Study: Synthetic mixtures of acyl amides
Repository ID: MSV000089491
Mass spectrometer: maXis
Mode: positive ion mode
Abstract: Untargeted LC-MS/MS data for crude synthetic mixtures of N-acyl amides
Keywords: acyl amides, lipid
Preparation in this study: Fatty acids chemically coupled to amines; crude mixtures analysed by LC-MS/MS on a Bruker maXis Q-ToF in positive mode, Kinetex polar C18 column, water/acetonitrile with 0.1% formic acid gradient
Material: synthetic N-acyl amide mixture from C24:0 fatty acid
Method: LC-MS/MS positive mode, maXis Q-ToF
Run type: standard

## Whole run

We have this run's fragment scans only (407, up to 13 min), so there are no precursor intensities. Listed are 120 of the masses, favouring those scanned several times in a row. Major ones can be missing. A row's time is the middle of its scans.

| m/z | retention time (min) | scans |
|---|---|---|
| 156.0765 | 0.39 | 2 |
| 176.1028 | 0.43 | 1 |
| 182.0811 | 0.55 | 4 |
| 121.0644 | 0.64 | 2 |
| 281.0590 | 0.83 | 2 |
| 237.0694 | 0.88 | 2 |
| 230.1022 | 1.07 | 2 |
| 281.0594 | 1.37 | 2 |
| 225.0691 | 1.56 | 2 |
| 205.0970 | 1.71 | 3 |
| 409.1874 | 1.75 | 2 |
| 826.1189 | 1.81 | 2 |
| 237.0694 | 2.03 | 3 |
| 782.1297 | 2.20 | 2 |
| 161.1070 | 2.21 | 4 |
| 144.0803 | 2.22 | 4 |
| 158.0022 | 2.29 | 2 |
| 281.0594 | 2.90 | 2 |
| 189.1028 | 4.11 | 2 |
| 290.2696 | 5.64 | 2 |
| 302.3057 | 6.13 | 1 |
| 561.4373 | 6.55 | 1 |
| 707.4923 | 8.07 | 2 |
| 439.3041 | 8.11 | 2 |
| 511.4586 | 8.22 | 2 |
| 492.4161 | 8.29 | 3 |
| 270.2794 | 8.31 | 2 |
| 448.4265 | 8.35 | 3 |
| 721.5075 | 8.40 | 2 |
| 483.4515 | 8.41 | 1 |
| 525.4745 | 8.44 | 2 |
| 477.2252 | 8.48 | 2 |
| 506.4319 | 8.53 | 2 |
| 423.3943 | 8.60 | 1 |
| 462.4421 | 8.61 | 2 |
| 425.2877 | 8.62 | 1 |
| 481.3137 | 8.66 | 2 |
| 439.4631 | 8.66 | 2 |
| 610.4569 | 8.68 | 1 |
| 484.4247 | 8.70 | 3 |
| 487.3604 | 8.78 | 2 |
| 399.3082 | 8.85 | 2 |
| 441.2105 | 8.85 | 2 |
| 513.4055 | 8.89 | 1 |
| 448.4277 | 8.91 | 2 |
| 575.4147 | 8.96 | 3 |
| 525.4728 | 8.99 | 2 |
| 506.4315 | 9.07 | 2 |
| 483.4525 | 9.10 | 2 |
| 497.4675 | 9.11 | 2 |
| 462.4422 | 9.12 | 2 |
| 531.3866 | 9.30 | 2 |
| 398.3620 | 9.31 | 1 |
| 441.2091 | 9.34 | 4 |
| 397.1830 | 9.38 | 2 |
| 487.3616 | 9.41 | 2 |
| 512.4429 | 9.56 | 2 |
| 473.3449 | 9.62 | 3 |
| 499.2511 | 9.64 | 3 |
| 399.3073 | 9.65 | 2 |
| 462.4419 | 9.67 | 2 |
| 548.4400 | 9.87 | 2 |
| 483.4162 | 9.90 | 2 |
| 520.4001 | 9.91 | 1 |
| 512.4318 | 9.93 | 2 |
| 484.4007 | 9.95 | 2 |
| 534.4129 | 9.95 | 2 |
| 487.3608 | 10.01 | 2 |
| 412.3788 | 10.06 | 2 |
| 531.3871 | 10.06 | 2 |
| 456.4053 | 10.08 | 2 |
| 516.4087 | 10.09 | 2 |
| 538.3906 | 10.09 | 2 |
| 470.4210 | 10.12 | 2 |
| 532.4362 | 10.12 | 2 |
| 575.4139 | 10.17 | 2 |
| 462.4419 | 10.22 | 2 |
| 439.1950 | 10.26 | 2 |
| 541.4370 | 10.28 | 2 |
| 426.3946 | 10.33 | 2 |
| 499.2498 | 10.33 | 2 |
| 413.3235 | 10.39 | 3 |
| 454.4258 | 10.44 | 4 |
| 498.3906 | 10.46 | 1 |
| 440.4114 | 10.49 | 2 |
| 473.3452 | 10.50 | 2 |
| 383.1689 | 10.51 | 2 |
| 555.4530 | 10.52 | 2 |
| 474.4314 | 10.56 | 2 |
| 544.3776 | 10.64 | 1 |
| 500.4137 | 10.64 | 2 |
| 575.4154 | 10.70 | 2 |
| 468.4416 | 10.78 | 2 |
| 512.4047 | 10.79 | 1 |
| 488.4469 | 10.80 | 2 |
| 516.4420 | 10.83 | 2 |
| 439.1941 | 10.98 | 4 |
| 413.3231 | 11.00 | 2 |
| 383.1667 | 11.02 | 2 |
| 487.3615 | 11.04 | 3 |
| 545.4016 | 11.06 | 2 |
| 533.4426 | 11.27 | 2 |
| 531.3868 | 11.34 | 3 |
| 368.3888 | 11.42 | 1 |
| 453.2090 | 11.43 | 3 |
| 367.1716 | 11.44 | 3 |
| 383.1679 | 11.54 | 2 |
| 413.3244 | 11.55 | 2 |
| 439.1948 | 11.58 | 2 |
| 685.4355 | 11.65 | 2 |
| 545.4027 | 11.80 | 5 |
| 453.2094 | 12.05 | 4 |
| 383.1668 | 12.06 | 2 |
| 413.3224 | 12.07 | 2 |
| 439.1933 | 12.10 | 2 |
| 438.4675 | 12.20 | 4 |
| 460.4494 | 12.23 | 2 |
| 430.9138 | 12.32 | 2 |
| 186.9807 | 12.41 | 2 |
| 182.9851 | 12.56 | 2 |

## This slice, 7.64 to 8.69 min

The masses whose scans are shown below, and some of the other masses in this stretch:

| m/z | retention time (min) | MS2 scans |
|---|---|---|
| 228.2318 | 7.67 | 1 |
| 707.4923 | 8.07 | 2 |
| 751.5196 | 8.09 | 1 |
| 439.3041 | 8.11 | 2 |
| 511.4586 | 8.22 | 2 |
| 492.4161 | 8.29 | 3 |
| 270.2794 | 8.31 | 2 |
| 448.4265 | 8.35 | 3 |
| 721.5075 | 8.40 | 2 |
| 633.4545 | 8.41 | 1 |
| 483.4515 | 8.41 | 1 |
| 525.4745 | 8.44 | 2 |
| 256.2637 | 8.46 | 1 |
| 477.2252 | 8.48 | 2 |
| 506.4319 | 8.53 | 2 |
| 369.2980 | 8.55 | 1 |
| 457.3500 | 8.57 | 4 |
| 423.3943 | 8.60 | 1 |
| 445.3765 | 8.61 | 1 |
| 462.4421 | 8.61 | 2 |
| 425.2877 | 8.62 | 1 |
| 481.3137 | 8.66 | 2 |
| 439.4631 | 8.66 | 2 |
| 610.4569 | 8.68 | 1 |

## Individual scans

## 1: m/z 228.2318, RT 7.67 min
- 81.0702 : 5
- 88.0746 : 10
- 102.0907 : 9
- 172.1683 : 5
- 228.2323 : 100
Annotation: Ion C14H30NO+, likely [M+H]+ of C14H29NO; structure open. Confidence 0.99. Likely class: Fatty Acyls.
Peak formulas, by exact mass:
- 228.2323 C14H30NO+ precursor
- 172.1683 C10H22NO+ (loss of C4H8)
- 102.0907 C5H12NO+
- 88.0746 C4H10NO+
- 81.0702 C6H9+
Possible structures for C14H29NO [M+H]+ (probability):
- Tetradecanamide, CCCCCCCCCCCCCC(N)=O, p=0.21
- N-butyldecanamide, CCCCCCCCCC(=O)NCCCC, p=0.10
- something else, p=0.69

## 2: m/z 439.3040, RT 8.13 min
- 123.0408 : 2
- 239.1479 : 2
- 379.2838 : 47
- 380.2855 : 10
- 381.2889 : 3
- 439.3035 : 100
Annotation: Formula candidates: C25H43O6+ 0.09. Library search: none.

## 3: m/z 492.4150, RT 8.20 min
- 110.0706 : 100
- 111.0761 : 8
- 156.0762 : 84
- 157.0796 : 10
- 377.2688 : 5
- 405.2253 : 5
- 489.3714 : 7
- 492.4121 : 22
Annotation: CCCCCCCCCCCCCCCCCCCCCCC(=O)NC(Cc1ncc[nH]1)C(=O)O or a close isomer (C29H53N3O3, [M+H]+). Confidence 0.92. Likely class: Carboxylic acids and derivatives.
Peak formulas, by exact mass:
- 492.4121 C29H54N3O3+ precursor
- 156.0762 C6H10N3O2+
- 110.0706 C5H8N3+
Possible structures for C29H53N3O3 [M+H]+ (probability):
- CCCCCCCCCCCCCCCCCCCCCCC(=O)NC(Cc1ncc[nH]1)C(=O)O, p=0.36
- 3-(1H-imidazol-5-yl)-2-(tricosanoylamino)propanoic acid, CCCCCCCCCCCCCCCCCCCCCCC(=O)NC(Cc1cnc[nH]1)C(=O)O (in silico), p=0.04
- something else, p=0.60

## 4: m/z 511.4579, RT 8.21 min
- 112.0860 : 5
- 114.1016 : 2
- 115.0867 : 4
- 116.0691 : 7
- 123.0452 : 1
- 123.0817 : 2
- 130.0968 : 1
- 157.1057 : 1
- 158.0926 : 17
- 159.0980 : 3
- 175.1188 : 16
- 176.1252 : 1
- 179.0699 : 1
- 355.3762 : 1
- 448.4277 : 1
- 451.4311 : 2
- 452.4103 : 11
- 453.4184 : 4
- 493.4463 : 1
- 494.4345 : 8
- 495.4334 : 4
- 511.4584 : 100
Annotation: Ion C29H59N4O3+, likely [M+H]+ of C29H58N4O3; structure open. Confidence 0.99. Likely class: Carboxylic acids and derivatives.
Peak formulas, by exact mass:
- 511.4584 C29H59N4O3+ precursor
- 493.4463 C29H57N4O2+ (loss of H2O)
- 452.4103 C28H54NO3+ (loss of CH5N3)
- 179.0699 C10H11O3+
- 175.1188 C6H15N4O2+
- 158.0926 C6H12N3O2+
- 130.0968 C5H12N3O+
- 115.0867 C5H11N2O+
- 114.1016 C5H12N3+
- 112.0860 C5H10N3+
Possible structures for C29H58N4O3 [M+H]+ (probability):
- Arg-C23:0, CCCCCCCCCCCCCCCCCCCCCCC(=O)NC(CCCNC(=N)N)C(=O)O (in silico), p=0.11
- something else, p=0.89

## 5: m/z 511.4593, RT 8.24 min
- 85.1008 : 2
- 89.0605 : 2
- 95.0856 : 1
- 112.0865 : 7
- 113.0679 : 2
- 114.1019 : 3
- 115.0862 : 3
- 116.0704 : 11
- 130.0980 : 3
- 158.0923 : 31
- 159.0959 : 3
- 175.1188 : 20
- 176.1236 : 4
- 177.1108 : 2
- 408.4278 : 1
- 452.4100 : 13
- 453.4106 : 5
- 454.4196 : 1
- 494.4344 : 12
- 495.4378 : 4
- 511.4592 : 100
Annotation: Ion C29H59N4O3+, likely [M+H]+ of C29H58N4O3; structure open. Confidence 0.99. Likely class: Carboxylic acids and derivatives.
Peak formulas, by exact mass:
- 511.4592 C29H59N4O3+ precursor
- 452.4100 C28H54NO3+ (loss of CH5N3)
- 408.4278 C26H54N3+
- 175.1188 C6H15N4O2+
- 158.0923 C6H12N3O2+
- 116.0704 C5H10NO2+
- 115.0862 C5H11N2O+
- 114.1019 C5H12N3+
- 112.0865 C5H10N3+
- 95.0856 C7H11+
- 85.1008 C6H13+
Possible structures for C29H58N4O3 [M+H]+ (probability):
- Arg-C23:0, CCCCCCCCCCCCCCCCCCCCCCC(=O)NC(CCCNC(=N)N)C(=O)O (in silico), p=0.11
- something else, p=0.89

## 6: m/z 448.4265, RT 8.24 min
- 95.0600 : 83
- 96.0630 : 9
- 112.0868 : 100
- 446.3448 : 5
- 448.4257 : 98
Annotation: Ion C28H54N3O+, likely [M+H]+ of C28H53N3O; structure open. Confidence 0.99. Likely class: Fatty Acyls.
Peak formulas, by exact mass:
- 448.4257 C28H54N3O+ precursor
- 112.0868 C5H10N3+
- 95.0600 C5H7N2+
Possible structures for C28H53N3O [M+H]+ (probability):
- histamine-C23:0, CCCCCCCCCCCCCCCCCCCCCCC(=O)NCCc1ncc[nH]1, p=0.10
- something else, p=0.90

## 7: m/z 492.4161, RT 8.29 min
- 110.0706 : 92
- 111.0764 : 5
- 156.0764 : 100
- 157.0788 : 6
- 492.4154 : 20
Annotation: Level 2: C29H53N3O3 | [M+H]+ | CCCCCCCCCCCCCCCCCCCCCCC(=O)NC(Cc1ncc[nH]1)C(=O)O Chain isomers are possible.
Peak formulas, by exact mass:
- 492.4154 C29H54N3O3+ precursor
- 156.0764 C6H10N3O2+
- 110.0706 C5H8N3+

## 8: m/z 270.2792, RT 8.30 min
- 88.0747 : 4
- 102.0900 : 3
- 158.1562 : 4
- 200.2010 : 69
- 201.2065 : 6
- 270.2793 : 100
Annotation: Ion C17H36NO+, likely [M+H]+ of C17H35NO; structure open. Confidence 1.00. Likely class: Fatty Acyls.
Peak formulas, by exact mass:
- 270.2793 C17H36NO+ precursor
- 200.2010 C12H26NO+ (loss of C5H10)
- 88.0747 C4H10NO+

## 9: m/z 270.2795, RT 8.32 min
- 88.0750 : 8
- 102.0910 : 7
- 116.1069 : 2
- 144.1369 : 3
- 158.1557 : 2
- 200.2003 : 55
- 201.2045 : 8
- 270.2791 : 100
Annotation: Ion C17H36NO+, likely [M+H]+ of C17H35NO; structure open. Confidence 0.99. Likely class: Fatty Acyls.
Peak formulas, by exact mass:
- 270.2791 C17H36NO+ precursor
- 200.2003 C12H26NO+ (loss of C5H10)
- 144.1369 C8H18NO+
- 116.1069 C6H14NO+
- 102.0910 C5H12NO+
- 88.0750 C4H10NO+

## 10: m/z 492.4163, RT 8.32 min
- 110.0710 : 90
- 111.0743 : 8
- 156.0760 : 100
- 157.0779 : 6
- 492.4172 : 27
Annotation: Level 2: C29H53N3O3 | [M+H]+ | CCCCCCCCCCCCCCCCCCCCCCC(=O)NC(Cc1ncc[nH]1)C(=O)O Chain isomers are possible.
Peak formulas, by exact mass:
- 492.4172 C29H54N3O3+ precursor
- 156.0760 C6H10N3O2+
- 110.0710 C5H8N3+

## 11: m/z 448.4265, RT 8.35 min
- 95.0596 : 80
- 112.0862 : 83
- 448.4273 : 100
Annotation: Putatively histamine-C23:0 (C28H53N3O, [M+H]+): CCCCCCCCCCCCCCCCCCCCCCC(=O)NCCc1ncc[nH]1 Branching and double-bond position are not determined by this spectrum.
Peak formulas, by exact mass:
- 448.4273 C28H54N3O+ precursor
- 112.0862 C5H10N3+
- 95.0596 C5H7N2+

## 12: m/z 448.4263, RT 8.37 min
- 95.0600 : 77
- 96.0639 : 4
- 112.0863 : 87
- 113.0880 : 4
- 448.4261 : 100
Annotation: Ion C28H54N3O+, likely [M+H]+ of C28H53N3O; structure open. Confidence 0.99. Likely class: Fatty Acyls.
Peak formulas, by exact mass:
- 448.4261 C28H54N3O+ precursor
- 112.0863 C5H10N3+
- 95.0600 C5H7N2+
Possible structures for C28H53N3O [M+H]+ (probability):
- histamine-C23:0, CCCCCCCCCCCCCCCCCCCCCCC(=O)NCCc1ncc[nH]1, p=0.10
- something else, p=0.90

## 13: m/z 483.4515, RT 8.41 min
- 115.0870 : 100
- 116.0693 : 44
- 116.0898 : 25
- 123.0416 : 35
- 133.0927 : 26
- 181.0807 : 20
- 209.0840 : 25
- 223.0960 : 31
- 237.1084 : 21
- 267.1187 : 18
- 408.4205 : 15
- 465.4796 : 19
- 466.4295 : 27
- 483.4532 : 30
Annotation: Ion C29H59N2O3+, likely [M+H]+ of C29H58N2O3; structure open.

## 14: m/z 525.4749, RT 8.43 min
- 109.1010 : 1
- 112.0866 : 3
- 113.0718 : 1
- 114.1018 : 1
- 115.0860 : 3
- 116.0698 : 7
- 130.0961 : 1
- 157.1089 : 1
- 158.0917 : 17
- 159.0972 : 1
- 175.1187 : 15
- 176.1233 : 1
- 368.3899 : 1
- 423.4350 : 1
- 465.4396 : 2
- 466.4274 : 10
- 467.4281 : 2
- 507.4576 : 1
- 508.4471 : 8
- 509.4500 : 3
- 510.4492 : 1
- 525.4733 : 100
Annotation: Ion C30H61N4O3+, likely [M+H]+ of C30H60N4O3; structure open. Confidence 0.99. Likely class: Carboxylic acids and derivatives.
Peak formulas, by exact mass:
- 525.4733 C30H61N4O3+ precursor
- 508.4471 C30H58N3O3+ (loss of NH3)
- 465.4396 C29H57N2O2+ (loss of CH4N2O)
- 175.1187 C6H15N4O2+
- 158.0917 C6H12N3O2+
- 130.0961 C5H12N3O+
- 116.0698 C5H10NO2+
- 115.0860 C5H11N2O+
- 114.1018 C5H12N3+
- 112.0866 C5H10N3+
- 109.1010 C8H13+
Possible structures for C30H60N4O3 [M+H]+ (probability):
- CCCCCCCCCCCCCCCCCCCCCCCC(=O)NC(CCCNC(=N)N)C(=O)O (in silico), p=0.11
- something else, p=0.89

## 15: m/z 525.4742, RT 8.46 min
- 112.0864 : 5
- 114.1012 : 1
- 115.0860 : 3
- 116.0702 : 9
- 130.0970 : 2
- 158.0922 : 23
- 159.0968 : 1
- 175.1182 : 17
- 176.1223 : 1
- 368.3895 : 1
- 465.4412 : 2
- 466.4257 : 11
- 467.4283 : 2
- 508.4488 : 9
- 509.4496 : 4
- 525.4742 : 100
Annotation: Ion C30H61N4O3+, likely [M+H]+ of C30H60N4O3; structure open. Confidence 0.99. Likely class: Carboxylic acids and derivatives.
Peak formulas, by exact mass:
- 525.4742 C30H61N4O3+ precursor
- 466.4257 C29H56NO3+ (loss of CH5N3)
- 465.4412 C29H57N2O2+ (loss of CH4N2O)
- 175.1182 C6H15N4O2+
- 158.0922 C6H12N3O2+
- 130.0970 C5H12N3O+
- 116.0702 C5H10NO2+
- 115.0860 C5H11N2O+
- 112.0864 C5H10N3+
Possible structures for C30H60N4O3 [M+H]+ (probability):
- CCCCCCCCCCCCCCCCCCCCCCCC(=O)NC(CCCNC(=N)N)C(=O)O (in silico), p=0.11
- something else, p=0.89

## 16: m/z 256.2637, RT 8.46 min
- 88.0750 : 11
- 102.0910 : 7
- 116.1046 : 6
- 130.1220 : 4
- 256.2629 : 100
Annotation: [M+H]+ of C16H33NO; probably Palmitamide, CCCCCCCCCCCCCCCC(N)=O or a near isomer. Confidence 0.77. Likely class: Fatty Acyls.
Peak formulas, by exact mass:
- 256.2629 C16H34NO+ precursor
- 130.1220 C7H16NO+
- 102.0910 C5H12NO+
- 88.0750 C4H10NO+

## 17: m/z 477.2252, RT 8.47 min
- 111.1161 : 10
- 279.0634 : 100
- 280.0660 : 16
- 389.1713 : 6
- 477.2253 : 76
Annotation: [M+Na]+ of C27H34O6; a weak lead is CC(C)C(=O)OCC(C)(C)C(OC(=O)c1ccccc1C(=O)OCc1ccccc1)C(C)C or something close to it. Confidence 0.55. Likely class: Benzene and substituted derivatives.
Peak formulas, by exact mass:
- 477.2253 C27H34NaO6+ precursor
- 389.1713 C23H26NaO4+ (loss of C4H8O2)
- 279.0634 C17H11O4+
- 111.1161 C8H15+

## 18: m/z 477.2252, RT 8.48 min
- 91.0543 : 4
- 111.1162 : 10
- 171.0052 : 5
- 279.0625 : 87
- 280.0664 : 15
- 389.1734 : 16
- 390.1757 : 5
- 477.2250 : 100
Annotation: [M+Na]+ of C27H34O6; a weak lead is CC(C)C(=O)OCC(C)(C)C(OC(=O)c1ccccc1C(=O)OCc1ccccc1)C(C)C or something close to it. Confidence 0.56. Likely class: Benzene and substituted derivatives.
Peak formulas, by exact mass:
- 477.2250 C27H34NaO6+ precursor
- 389.1734 C25H25O4+
- 279.0625 C15H12NaO4+
- 111.1162 C8H15+
- 91.0543 C7H7+

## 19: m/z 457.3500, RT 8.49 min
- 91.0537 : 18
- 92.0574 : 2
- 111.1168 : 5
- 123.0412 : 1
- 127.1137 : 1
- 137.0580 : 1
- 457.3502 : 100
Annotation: Low-mass fragments fit 111.1168 C8H15+, 91.0537 C7H7+. Commonly read as 91.0537 (benzyl or tropylium), though other structures fit. No confident formula. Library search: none.

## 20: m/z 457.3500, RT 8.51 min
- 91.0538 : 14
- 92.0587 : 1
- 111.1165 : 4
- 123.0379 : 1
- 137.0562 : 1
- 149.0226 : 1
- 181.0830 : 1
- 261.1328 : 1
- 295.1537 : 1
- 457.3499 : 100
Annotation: Low-mass fragments fit 111.1165 C8H15+, 91.0538 C7H7+. Commonly read as 91.0538 (benzyl or tropylium), though other structures fit. Formula candidates: C24H50NaO6+ 0.13. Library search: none.

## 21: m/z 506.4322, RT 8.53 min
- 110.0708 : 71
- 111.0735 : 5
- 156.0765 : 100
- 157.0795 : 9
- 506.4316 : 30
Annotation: C30H55N3O3, [M+H]+, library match (level 2). SMILES CCCCCCCCCCCCCCCCCCCCCCCC(=O)NC(Cc1ncc[nH]1)C(=O)O Chain isomers are possible.
Peak formulas, by exact mass:
- 506.4316 C30H56N3O3+ precursor
- 156.0765 C6H10N3O2+
- 110.0708 C5H8N3+

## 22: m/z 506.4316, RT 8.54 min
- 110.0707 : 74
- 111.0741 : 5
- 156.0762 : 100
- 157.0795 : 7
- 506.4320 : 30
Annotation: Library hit: CCCCCCCCCCCCCCCCCCCCCCCC(=O)NC(Cc1ncc[nH]1)C(=O)O; C30H55N3O3; [M+H]+. Chain, branch and double-bond positions are not determined.
Peak formulas, by exact mass:
- 506.4320 C30H56N3O3+ precursor
- 156.0762 C6H10N3O2+
- 110.0707 C5H8N3+

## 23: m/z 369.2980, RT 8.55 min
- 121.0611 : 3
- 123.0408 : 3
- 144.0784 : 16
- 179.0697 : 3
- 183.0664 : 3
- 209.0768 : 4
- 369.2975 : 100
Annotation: Ion formula probably C22H41O4+. This ion alone may not settle the call.

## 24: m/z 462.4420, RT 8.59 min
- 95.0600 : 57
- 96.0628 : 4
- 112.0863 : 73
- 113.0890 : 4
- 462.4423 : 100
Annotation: Ion formula C29H56N3O+; adduct and structure open. Confidence 1.00. Likely class: Fatty Acyls.
Peak formulas, by exact mass:
- 462.4423 C29H56N3O+ precursor
- 112.0863 C5H10N3+
- 95.0600 C5H7N2+

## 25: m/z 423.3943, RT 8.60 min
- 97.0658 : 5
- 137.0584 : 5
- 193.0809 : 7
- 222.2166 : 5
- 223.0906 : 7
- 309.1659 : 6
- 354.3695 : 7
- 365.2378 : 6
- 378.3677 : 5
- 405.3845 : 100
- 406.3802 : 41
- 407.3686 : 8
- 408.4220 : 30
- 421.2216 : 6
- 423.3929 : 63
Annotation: Ion formula probably C26H51N2O2+. Confidence 0.56.
Peak formulas, by exact mass:
- 423.3929 C26H51N2O2+ precursor
- 405.3845 C26H49N2O+ (loss of H2O)
- 137.0584 C8H9O2+

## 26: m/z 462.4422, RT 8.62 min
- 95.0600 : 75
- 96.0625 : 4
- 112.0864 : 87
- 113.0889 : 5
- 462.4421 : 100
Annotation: Ion formula C29H56N3O+; adduct and structure open. Confidence 1.00. Likely class: Fatty Acyls.
Peak formulas, by exact mass:
- 462.4421 C29H56N3O+ precursor
- 112.0864 C5H10N3+
- 95.0600 C5H7N2+

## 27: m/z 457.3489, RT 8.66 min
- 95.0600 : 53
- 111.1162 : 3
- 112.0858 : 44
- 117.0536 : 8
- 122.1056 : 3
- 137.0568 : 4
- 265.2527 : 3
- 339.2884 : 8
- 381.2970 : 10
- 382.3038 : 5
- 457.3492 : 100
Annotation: Low-mass fragments fit 117.0536 C5H9O3+, 112.0858 C5H10N3+, 111.1162 C8H15+, 95.0600 C5H7N2+. No confident formula. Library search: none.

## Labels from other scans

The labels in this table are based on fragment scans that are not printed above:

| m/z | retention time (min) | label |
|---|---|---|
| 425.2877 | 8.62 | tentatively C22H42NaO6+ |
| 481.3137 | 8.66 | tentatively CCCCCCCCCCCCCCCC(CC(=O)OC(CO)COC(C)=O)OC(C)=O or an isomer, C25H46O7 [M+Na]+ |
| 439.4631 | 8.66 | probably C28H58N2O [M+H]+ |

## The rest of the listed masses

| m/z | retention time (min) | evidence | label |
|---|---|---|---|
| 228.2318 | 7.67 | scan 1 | probably C14H29NO [M+H]+ |
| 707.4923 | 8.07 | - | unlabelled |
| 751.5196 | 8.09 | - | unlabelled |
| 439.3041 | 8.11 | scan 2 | unlabelled |
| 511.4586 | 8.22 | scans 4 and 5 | probably C29H58N4O3 [M+H]+ |
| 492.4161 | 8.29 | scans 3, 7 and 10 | CCCCCCCCCCCCCCCCCCCCCCC(=O)NC(Cc1ncc[nH]1)C(=O)O or an isomer, C29H53N3O3 [M+H]+ |
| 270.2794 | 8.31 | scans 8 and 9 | probably C17H35NO [M+H]+ |
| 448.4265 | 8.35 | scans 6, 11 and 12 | putatively histamine-C23:0 or an isomer, C28H53N3O [M+H]+ |
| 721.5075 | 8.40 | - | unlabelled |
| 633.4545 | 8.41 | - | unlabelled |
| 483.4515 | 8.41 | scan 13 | probably C29H58N2O3 [M+H]+ |
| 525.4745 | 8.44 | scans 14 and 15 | probably C30H60N4O3 [M+H]+ |
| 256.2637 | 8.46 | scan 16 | likely Palmitamide or an isomer, C16H33NO [M+H]+, usually a lab contaminant |
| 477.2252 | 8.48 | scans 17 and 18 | tentatively CC(C)C(=O)OCC(C)(C)C(OC(=O)c1ccccc1C(=O)OCc1ccccc1)C(C)C or an isomer, C27H34O6 [M+Na]+, usually a lab contaminant |
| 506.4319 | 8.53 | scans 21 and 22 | putatively CCCCCCCCCCCCCCCCCCCCCCCC(=O)NC(Cc1ncc[nH]1)C(=O)O or an isomer, C30H55N3O3 [M+H]+ |
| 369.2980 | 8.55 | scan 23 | tentatively C22H41O4+ |
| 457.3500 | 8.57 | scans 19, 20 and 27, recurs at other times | unlabelled (perhaps background, or a peak's tail) |
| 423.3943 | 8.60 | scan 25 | tentatively C26H51N2O2+ |
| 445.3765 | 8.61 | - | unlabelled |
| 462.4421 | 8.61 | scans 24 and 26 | C29H56N3O+ |
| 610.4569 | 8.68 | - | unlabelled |